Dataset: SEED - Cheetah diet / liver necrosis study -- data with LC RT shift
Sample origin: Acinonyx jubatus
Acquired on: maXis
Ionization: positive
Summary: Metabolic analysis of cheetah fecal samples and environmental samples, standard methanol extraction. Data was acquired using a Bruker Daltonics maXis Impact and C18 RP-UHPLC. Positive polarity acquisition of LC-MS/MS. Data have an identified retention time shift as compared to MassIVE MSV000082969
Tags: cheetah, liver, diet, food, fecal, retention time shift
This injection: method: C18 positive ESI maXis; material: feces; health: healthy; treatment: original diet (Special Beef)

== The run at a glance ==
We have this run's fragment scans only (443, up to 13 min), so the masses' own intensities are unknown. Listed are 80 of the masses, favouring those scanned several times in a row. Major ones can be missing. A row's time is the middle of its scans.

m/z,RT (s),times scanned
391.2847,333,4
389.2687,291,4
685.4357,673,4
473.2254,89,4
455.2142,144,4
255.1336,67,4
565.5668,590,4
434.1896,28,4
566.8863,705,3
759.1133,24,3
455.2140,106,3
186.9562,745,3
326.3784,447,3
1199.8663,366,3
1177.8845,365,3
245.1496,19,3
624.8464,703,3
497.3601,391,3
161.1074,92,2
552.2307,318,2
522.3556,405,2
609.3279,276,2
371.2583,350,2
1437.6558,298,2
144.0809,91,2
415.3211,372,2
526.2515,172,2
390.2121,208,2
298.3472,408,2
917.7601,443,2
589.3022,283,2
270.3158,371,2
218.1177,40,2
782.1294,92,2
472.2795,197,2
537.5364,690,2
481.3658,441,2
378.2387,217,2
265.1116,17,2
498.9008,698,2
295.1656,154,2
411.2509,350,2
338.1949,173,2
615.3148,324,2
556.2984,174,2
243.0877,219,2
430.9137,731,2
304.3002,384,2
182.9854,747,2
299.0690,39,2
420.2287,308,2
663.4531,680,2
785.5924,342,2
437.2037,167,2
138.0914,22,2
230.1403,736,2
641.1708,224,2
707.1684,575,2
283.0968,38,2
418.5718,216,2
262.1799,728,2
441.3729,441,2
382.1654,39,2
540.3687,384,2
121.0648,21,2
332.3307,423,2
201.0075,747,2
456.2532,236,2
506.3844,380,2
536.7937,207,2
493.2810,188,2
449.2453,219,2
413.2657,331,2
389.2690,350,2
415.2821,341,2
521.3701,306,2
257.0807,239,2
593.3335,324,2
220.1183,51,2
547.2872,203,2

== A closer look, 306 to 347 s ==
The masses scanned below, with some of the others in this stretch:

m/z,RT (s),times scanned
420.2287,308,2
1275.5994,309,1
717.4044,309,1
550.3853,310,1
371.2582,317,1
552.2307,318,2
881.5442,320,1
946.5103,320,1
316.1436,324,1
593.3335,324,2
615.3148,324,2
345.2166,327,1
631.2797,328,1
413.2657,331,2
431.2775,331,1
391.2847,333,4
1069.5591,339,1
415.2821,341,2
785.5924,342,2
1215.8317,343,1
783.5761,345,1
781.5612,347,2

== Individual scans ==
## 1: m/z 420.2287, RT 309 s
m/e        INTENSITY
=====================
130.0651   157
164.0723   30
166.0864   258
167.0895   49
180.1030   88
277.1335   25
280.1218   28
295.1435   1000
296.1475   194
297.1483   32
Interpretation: Tentative composition C25H30N3O3+. Estimated probability 0.61.
Peaks:
  m/z 130.0651 C9H8N+
  m/z 166.0864 C9H12NO2+
  m/z 295.1435 C18H19N2O2+ (C7H11NO lost)

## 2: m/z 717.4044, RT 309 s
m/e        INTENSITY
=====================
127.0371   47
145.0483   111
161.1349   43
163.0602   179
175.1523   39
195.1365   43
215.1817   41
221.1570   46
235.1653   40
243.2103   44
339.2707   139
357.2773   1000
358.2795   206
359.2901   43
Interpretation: Tentative composition C36H61O14+. Another ion of the same compound would help confirm this. Estimated probability 0.60.
Peaks:
  m/z 163.0602 C6H11O5+
  m/z 243.2103 C18H27+
  m/z 357.2773 C24H37O2+

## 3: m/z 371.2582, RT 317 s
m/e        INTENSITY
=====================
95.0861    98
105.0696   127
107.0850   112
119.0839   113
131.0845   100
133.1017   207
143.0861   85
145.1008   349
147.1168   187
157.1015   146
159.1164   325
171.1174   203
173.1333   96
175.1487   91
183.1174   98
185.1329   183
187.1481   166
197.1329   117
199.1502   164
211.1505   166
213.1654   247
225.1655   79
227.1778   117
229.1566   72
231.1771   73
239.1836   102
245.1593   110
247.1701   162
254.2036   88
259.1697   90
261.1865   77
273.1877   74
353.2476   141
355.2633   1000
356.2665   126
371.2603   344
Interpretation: Ion formula C24H35O3+; adduct and structure open. Estimated probability 1.00. Class: Steroids and steroid derivatives.
Peaks:
  m/z 95.0861 C7H11+
  m/z 105.0696 C8H9+
  m/z 107.0850 C8H11+
  m/z 131.0845 C10H11+
  m/z 133.1017 C10H13+
  m/z 143.0861 C11H11+
  m/z 145.1008 C11H13+
  m/z 147.1168 C11H15+
  m/z 157.1015 C12H13+
  m/z 159.1164 C12H15+
  m/z 171.1174 C13H15+
  m/z 173.1333 C13H17+ (C11H18O3 lost)
  m/z 175.1487 C13H19+ (C11H16O3 lost)
  m/z 183.1174 C14H15+ (C10H20O3 lost)
  m/z 185.1329 C14H17+ (C10H18O3 lost)
  m/z 187.1481 C14H19+ (C10H16O3 lost)
  m/z 197.1329 C15H17+ (C9H18O3 lost)
  m/z 247.1701 C16H23O2+ (C8H12O lost)
  m/z 259.1697 C17H23O2+ (C7H12O lost)
  m/z 353.2476 C24H33O2+ (H2O lost)
  m/z 371.2603 C24H35O3+ (precursor)

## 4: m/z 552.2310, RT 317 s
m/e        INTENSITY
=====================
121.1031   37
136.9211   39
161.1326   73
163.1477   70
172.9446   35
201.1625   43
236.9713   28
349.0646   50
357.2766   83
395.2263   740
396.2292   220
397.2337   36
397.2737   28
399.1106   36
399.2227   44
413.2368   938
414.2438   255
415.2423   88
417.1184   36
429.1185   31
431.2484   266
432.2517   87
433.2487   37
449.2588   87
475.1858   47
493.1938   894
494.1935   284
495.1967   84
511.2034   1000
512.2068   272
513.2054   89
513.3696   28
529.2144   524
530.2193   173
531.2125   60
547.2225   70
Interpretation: Fragments with one fitting formula: 163.1477 C12H19+, 161.1326 C12H17+.

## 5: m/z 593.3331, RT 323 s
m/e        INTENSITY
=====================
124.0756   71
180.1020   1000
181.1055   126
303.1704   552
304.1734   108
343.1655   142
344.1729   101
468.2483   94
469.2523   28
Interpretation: Tentatively Urobilinogen, CCC1=C(C)C(Cc2[nH]c(Cc3[nH]c(CC4NC(=O)C(C)=C4CC)c(C)c3CCC(=O)O)c(CCC(=O)O)c2C)NC1=O (C33H44N4O6, [M+H]+). Estimated probability 0.69. Class: Tetrapyrroles and derivatives.
Ranked candidates for C33H44N4O6 [M+H]+:
  Urobilinogen, CCC1=C(C)C(Cc2[nH]c(Cc3[nH]c(CC4NC(=O)C(C)=C4CC)c(C)c3CCC(=O)O)c(CCC(=O)O)c2C)NC1=O: 69%
  CCC1=C(C)C(Cc2[nH]c(Cc3[nH]c(CC4NC(=O)C(CC)=C4C)c(C)c3CCC(=O)O)c(CCC(=O)O)c2C)NC1=O: 6%
  not listed: 25%
Peaks:
  m/z 124.0756 C7H10NO+
  m/z 180.1020 C10H14NO2+
  m/z 303.1704 C17H23N2O3+
  m/z 343.1655 C19H23N2O4+
  m/z 344.1729 C19H24N2O4+•
  m/z 468.2483 C26H34N3O5+ (C7H11NO lost)

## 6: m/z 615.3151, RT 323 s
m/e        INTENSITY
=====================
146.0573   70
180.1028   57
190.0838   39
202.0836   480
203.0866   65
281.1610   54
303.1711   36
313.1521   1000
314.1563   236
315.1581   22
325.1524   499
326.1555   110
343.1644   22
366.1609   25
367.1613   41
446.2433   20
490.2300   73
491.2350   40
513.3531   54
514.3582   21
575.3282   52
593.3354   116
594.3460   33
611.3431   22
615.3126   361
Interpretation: Comes out with scan 5, and the two masses fit one molecule, C33H44N4O6, as [M+H]+ there and [M+Na]+ here. Tentatively Urobilinogen, CCC1=C(C)C(Cc2[nH]c(Cc3[nH]c(CC4NC(=O)C(C)=C4CC)c(C)c3CCC(=O)O)c(CCC(=O)O)c2C)NC1=O (C33H44N4O6, [M+Na]+). Estimated probability 0.55. Class: Tetrapyrroles and derivatives.
Ranked candidates for C33H44N4O6 [M+Na]+:
  Urobilinogen, CCC1=C(C)C(Cc2[nH]c(Cc3[nH]c(CC4NC(=O)C(C)=C4CC)c(C)c3CCC(=O)O)c(CCC(=O)O)c2C)NC1=O: 55%
  CCC1=C(C)C(Cc2[nH]c(Cc3[nH]c(CC4NC(=O)C(CC)=C4C)c(C)c3CCC(=O)O)c(CCC(=O)O)c2C)NC1=O: 16%
  not listed: 29%
Peaks:
  m/z 146.0573 C7H9NNaO+
  m/z 180.1028 C10H14NO2+
  m/z 202.0836 C10H13NNaO2+
  m/z 281.1610 C13H21N4O3+
  m/z 313.1521 C16H22N2NaO3+
  m/z 325.1524 C17H22N2NaO3+
  m/z 490.2300 C26H33N3NaO5+ (C7H11NO lost)
  m/z 491.2350 C32H31N2O3+
  m/z 615.3126 C33H44N4NaO6+ (precursor)

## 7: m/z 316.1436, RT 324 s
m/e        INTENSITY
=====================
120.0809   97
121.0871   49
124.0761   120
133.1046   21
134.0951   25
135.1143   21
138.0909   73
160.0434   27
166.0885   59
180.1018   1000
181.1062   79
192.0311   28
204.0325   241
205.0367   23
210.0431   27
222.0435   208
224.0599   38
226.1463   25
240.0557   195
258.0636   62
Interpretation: Likely calcium adduct ion: CaC13H26NO5+. Estimated probability 0.51.

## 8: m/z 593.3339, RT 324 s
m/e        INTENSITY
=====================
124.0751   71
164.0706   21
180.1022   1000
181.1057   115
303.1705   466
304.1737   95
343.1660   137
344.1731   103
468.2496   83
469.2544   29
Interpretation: Tentatively Urobilinogen, CCC1=C(C)C(Cc2[nH]c(Cc3[nH]c(CC4NC(=O)C(C)=C4CC)c(C)c3CCC(=O)O)c(CCC(=O)O)c2C)NC1=O (C33H44N4O6, [M+H]+). Estimated probability 0.69. Class: Tetrapyrroles and derivatives.
Ranked candidates for C33H44N4O6 [M+H]+:
  Urobilinogen, CCC1=C(C)C(Cc2[nH]c(Cc3[nH]c(CC4NC(=O)C(C)=C4CC)c(C)c3CCC(=O)O)c(CCC(=O)O)c2C)NC1=O: 69%
  CCC1=C(C)C(Cc2[nH]c(Cc3[nH]c(CC4NC(=O)C(CC)=C4C)c(C)c3CCC(=O)O)c(CCC(=O)O)c2C)NC1=O: 6%
  not listed: 25%
Peaks:
  m/z 124.0751 C7H10NO+
  m/z 180.1022 C10H14NO2+
  m/z 303.1705 C17H23N2O3+
  m/z 343.1660 C19H23N2O4+
  m/z 344.1731 C19H24N2O4+•
  m/z 468.2496 C26H34N3O5+ (C7H11NO lost)

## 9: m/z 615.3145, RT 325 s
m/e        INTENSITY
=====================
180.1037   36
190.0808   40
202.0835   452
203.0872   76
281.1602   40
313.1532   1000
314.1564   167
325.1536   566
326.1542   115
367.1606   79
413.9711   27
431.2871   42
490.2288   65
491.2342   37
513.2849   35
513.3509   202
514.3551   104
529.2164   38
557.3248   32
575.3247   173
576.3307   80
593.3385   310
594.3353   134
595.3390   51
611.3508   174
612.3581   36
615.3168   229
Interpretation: Appears at about the same time as scan 5, and together they fit one molecule, C33H44N4O6, as [M+H]+ there and [M+Na]+ here. Tentatively Urobilinogen, CCC1=C(C)C(Cc2[nH]c(Cc3[nH]c(CC4NC(=O)C(C)=C4CC)c(C)c3CCC(=O)O)c(CCC(=O)O)c2C)NC1=O (C33H44N4O6, [M+Na]+). Estimated probability 0.68. Class: Tetrapyrroles and derivatives.
Ranked candidates for C33H44N4O6 [M+Na]+:
  Urobilinogen, CCC1=C(C)C(Cc2[nH]c(Cc3[nH]c(CC4NC(=O)C(C)=C4CC)c(C)c3CCC(=O)O)c(CCC(=O)O)c2C)NC1=O: 68%
  CCC1=C(C)C(Cc2[nH]c(Cc3[nH]c(CC4NC(=O)C(CC)=C4C)c(C)c3CCC(=O)O)c(CCC(=O)O)c2C)NC1=O: 7%
  not listed: 25%
Peaks:
  m/z 190.0808 C4H13N3NaO4+
  m/z 202.0835 C10H13NNaO2+
  m/z 313.1532 C16H22N2NaO3+
  m/z 367.1606 C16H23N4O6+
  m/z 575.3247 C33H43N4O5+ (HNaO lost)
  m/z 615.3168 C33H44N4NaO6+ (precursor)

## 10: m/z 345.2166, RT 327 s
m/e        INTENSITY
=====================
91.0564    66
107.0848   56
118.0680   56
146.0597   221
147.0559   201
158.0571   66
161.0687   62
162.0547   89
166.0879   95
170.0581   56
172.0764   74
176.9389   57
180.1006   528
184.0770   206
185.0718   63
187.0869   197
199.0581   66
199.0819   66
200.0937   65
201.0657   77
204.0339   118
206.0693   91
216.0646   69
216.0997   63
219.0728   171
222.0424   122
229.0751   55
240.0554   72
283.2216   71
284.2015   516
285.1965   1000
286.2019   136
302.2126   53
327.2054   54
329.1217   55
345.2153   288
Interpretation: Ion C20H29N2O3+, likely [M+H]+ of C20H28N2O3; structure open. A better scan would help confirm this. Estimated probability 0.78.
Peaks:
  m/z 107.0848 C8H11+
  m/z 146.0597 C9H8NO+ (C11H21NO2 lost)
  m/z 147.0559 C8H7N2O+ (C12H22O2 lost)
  m/z 162.0547 C9H8NO2+ (C11H21NO lost)
  m/z 172.0764 C11H10NO+ (C9H19NO2 lost)
  m/z 185.0718 C11H9N2O+ (C9H20O2 lost)
  m/z 187.0869 C11H11N2O+ (C9H18O2 lost)
  m/z 201.0657 C11H9N2O2+ (C9H20O lost)
  m/z 216.0646 C12H10NO3+ (C8H19N lost)
  m/z 284.2015 C19H26NO+ (CH3NO2 lost)
  m/z 285.1965 C18H25N2O+ (C2H4O2 lost)
  m/z 302.2126 C19H28NO2+ (HNCO lost)
  m/z 327.2054 C20H27N2O2+ (H2O lost)
  m/z 345.2153 C20H29N2O3+ (precursor)

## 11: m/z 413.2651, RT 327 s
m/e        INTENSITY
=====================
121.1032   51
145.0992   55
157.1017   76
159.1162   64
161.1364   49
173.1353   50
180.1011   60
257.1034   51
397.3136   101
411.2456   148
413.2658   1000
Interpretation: Ion formula C24H38NaO4+; adduct and structure open. A better scan would help confirm this.

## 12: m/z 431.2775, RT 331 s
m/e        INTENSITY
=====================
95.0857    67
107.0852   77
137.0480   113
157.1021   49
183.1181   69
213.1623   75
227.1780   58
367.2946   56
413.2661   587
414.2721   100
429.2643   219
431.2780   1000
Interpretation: Tentatively cholic acid, CC(CCC(=O)O)C1CCC2C3C(O)CC4CC(O)CCC4(C)C3CC(O)C12C or a related isomer (C24H40O5, [M+Na]+). Estimated probability 0.64. Class: Steroids and steroid derivatives.
Ranked candidates for C24H40O5 [M+Na]+:
  cholic acid, CC(CCC(=O)O)C1CCC2C3C(O)CC4CC(O)CCC4(C)C3CC(O)C12C: 22%
  3a,7a,14a-(OH)3-5b-cholanic acid, CC(CCC(=O)O)C1CCC2(O)C3C(O)CC4CC(O)CCC4(C)C3CCC12C: 13%
  avicholic acid, CC(CCC(=O)O)C1C(O)CC2C3C(O)CC4CC(O)CCC4(C)C3CCC21C: 9%
  beta-Phocaecholate, CC(CC(O)C(=O)O)C1CCC2C3C(O)CC4CC(O)CCC4(C)C3CCC12C: 9%
  3alpha,12alpha,16alpha-Trihydroxy-5beta-cholan-24-oic Acid, CC(CCC(=O)O)C1C(O)CC2C3CCC4CC(O)CCC4(C)C3CC(O)C21C: 8%
  not listed: 39%
Peaks:
  m/z 95.0857 C7H11+
  m/z 107.0852 C8H11+
  m/z 157.1021 C12H13+
  m/z 413.2661 C24H38NaO4+ (H2O lost)
  m/z 431.2780 C24H40NaO5+ (precursor)

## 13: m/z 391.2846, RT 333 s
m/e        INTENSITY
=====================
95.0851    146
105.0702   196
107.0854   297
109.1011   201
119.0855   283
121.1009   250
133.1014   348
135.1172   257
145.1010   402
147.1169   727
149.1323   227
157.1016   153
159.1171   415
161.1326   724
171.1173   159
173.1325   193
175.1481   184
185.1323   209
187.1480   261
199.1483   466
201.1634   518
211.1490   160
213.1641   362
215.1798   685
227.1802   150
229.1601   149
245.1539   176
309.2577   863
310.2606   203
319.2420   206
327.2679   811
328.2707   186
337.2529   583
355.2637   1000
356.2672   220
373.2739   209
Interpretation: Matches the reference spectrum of 12-Ketolithocholic acid. Formula C24H38O4, ion [M+H]+, structure CC(CCC(=O)O)C1CCC2C3CCC4CC(O)CCC4(C)C3CC(=O)C12C.
Peaks:
  m/z 95.0851 C7H11+
  m/z 105.0702 C8H9+
  m/z 107.0854 C8H11+
  m/z 109.1011 C8H13+
  m/z 119.0855 C9H11+
  m/z 121.1009 C9H13+
  m/z 133.1014 C10H13+
  m/z 135.1172 C10H15+
  m/z 145.1010 C11H13+
  m/z 147.1169 C11H15+
  m/z 149.1323 C11H17+
  m/z 157.1016 C12H13+
  m/z 159.1171 C12H15+
  m/z 161.1326 C12H17+
  m/z 171.1173 C13H15+
  m/z 173.1325 C13H17+
  m/z 175.1481 C13H19+
  m/z 185.1323 C14H17+
  m/z 187.1480 C14H19+
  m/z 199.1483 C15H19+ (C9H20O4 lost)
  m/z 201.1634 C15H21+ (C9H18O4 lost)
  m/z 211.1490 C16H19+
  m/z 213.1641 C16H21+ (C8H18O4 lost)
  m/z 215.1798 C16H23+ (C8H16O4 lost)
  m/z 227.1802 C17H23+ (C7H16O4 lost)
  m/z 245.1539 C16H21O2+ (C8H18O2 lost)
  m/z 309.2577 C23H33+
  m/z 319.2420 C24H31+
  m/z 327.2679 C23H35O+ (CH2O2 + H2O lost)
  m/z 337.2529 C24H33O+ (3 H2O lost)
  m/z 355.2637 C24H35O2+ (2 H2O lost)
  m/z 373.2739 C24H37O3+ (H2O lost)

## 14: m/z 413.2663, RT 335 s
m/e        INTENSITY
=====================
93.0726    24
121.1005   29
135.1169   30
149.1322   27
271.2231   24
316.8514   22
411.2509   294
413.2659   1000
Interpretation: Comes out with scan 13, and together they fit one molecule, C24H38O4, as [M+H]+ there and [M+Na]+ here. That would make the ion C24H38NaO4+.

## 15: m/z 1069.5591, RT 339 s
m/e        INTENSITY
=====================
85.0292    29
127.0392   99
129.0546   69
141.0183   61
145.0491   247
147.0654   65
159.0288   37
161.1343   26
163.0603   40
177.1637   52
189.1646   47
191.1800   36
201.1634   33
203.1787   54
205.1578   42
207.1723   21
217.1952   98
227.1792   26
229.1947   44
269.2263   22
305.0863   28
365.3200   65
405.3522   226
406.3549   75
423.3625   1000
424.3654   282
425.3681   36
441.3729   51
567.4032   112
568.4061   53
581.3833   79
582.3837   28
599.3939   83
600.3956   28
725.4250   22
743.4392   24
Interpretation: [M+H]+ of C54H84O21; probably Soyasaponin bg, CC1=C(O)C(=O)CC(OC2CC(C)(C)CC3C4=CCC5C6(C)CCC(OC7OC(C(=O)O)C(O)C(O)C7OC7OC(CO)C(O)C(O)C7OC7OC(C)C(O)C(O)C7O)C(C)(CO)C6CCC5(C)C4(C)CCC23C)O1 or a near isomer. Estimated probability 0.72.
Peaks:
  m/z 127.0392 C6H7O3+
  m/z 129.0546 C6H9O3+
  m/z 141.0183 C6H5O4+
  m/z 145.0491 C6H9O4+
  m/z 147.0654 C6H11O4+
  m/z 177.1637 C13H21+
  m/z 189.1646 C14H21+
  m/z 203.1787 C15H23+
  m/z 205.1578 C14H21O+
  m/z 217.1952 C16H25+
  m/z 229.1947 C17H25+
  m/z 365.3200 C27H41+
  m/z 405.3522 C30H45+
  m/z 423.3625 C30H47O+
  m/z 441.3729 C30H49O2+
  m/z 599.3939 C36H55O7+

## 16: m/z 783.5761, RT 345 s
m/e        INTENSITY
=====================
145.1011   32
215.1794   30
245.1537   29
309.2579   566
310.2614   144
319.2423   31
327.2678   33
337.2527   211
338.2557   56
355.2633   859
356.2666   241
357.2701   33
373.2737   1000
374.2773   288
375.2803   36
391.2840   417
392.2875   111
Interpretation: Tentatively CC(CCC(=O)O)C1CCC2C3C(O)CC4CC(OC(=O)CCC(C)C5CCC6C7C(O)CC8CC(O)CCC8(C)C7CC(O)C56C)CCC4(C)C3CCC12C or a related isomer (C48H78O8, [M+H]+). A better scan would help confirm this. Estimated probability 0.50.
Ranked candidates for C48H78O8 [M+H]+:
  CC(CCC(=O)O)C1CCC2C3C(O)CC4CC(OC(=O)CCC(C)C5CCC6C7C(O)CC8CC(O)CCC8(C)C7CC(O)C56C)CCC4(C)C3CCC12C: 27%
  CC(CCC(=O)OC1CCC2(C)C(C1)CC(O)C1C2CC(O)C2(C)C(C(C)CCC(=O)O)CCC12)C1CCC2C3CCC4CC(O)CCC4(C)C3CC(O)C12C: 7%
  CC(CCC(=O)OC1CCC2(C)C(C1)CC(O)C1C2CC(O)C2(C)C(C(C)CCC(=O)O)CCC12)C1CCC2C3C(O)CC4CC(O)CCC4(C)C3CCC12C: 5%
  not listed: 61%
Peaks:
  m/z 309.2579 C23H33+
  m/z 337.2527 C24H33O+
  m/z 355.2633 C24H35O2+
  m/z 373.2737 C24H37O3+
  m/z 391.2840 C24H39O4+

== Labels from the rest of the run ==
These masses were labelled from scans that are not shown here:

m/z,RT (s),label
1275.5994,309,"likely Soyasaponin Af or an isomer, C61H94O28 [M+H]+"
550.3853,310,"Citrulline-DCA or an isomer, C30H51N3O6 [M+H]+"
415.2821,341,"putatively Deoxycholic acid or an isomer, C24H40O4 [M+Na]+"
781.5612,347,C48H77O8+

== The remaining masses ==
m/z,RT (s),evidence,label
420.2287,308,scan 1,tentatively C25H30N3O3+
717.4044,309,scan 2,tentatively C36H61O14+
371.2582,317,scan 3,C24H35O3+
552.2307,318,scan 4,unlabelled
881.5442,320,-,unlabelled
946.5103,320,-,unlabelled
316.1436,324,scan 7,probably a calcium adduct ion
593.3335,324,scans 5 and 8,"tentatively Urobilinogen, C33H44N4O6 [M+H]+"
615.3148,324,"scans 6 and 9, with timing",probably [M+Na]+ of the molecule that gives 593.3335 (tentatively Urobilinogen)
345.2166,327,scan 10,probably C20H28N2O3 [M+H]+
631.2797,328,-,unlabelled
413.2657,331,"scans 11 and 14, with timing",probably [M+Na]+ of the molecule that gives 391.2847 (putatively 12-Ketolithocholic acid)
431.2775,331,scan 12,"tentatively cholic acid or an isomer, C24H40O5 [M+Na]+"
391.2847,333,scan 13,"putatively 12-Ketolithocholic acid, C24H38O4 [M+H]+"
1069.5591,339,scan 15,"likely Soyasaponin bg or an isomer, C54H84O21 [M+H]+"
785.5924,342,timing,probably [2M+H]+ of the molecule that gives 415.2821 (putatively Deoxycholic acid or an isomer)
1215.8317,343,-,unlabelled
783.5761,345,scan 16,"tentatively CC(CCC(=O)O)C1CCC2C3C(O)CC4CC(OC(=O)CCC(C)C5CCC6C7C(O)CC8CC(O)CCC8(C)C7CC(O)C56C)CCC4(C)C3CCC12C or an isomer, C48H78O8 [M+H]+"

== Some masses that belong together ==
- At 324 s, 2 masses probably come from one molecule, tentatively Urobilinogen (C33H44N4O6): 593.3335 [M+H]+ and 615.3148 [M+Na]+.
- At 333 s, 2 masses probably come from one molecule, putatively 12-Ketolithocholic acid (C24H38O4): 391.2847 [M+H]+ and 413.2657 [M+Na]+.
- At 341 s, 2 masses probably come from one molecule, putatively Deoxycholic acid or an isomer (C24H40O4): 415.2821 [M+Na]+ and 785.5924 [2M+H]+.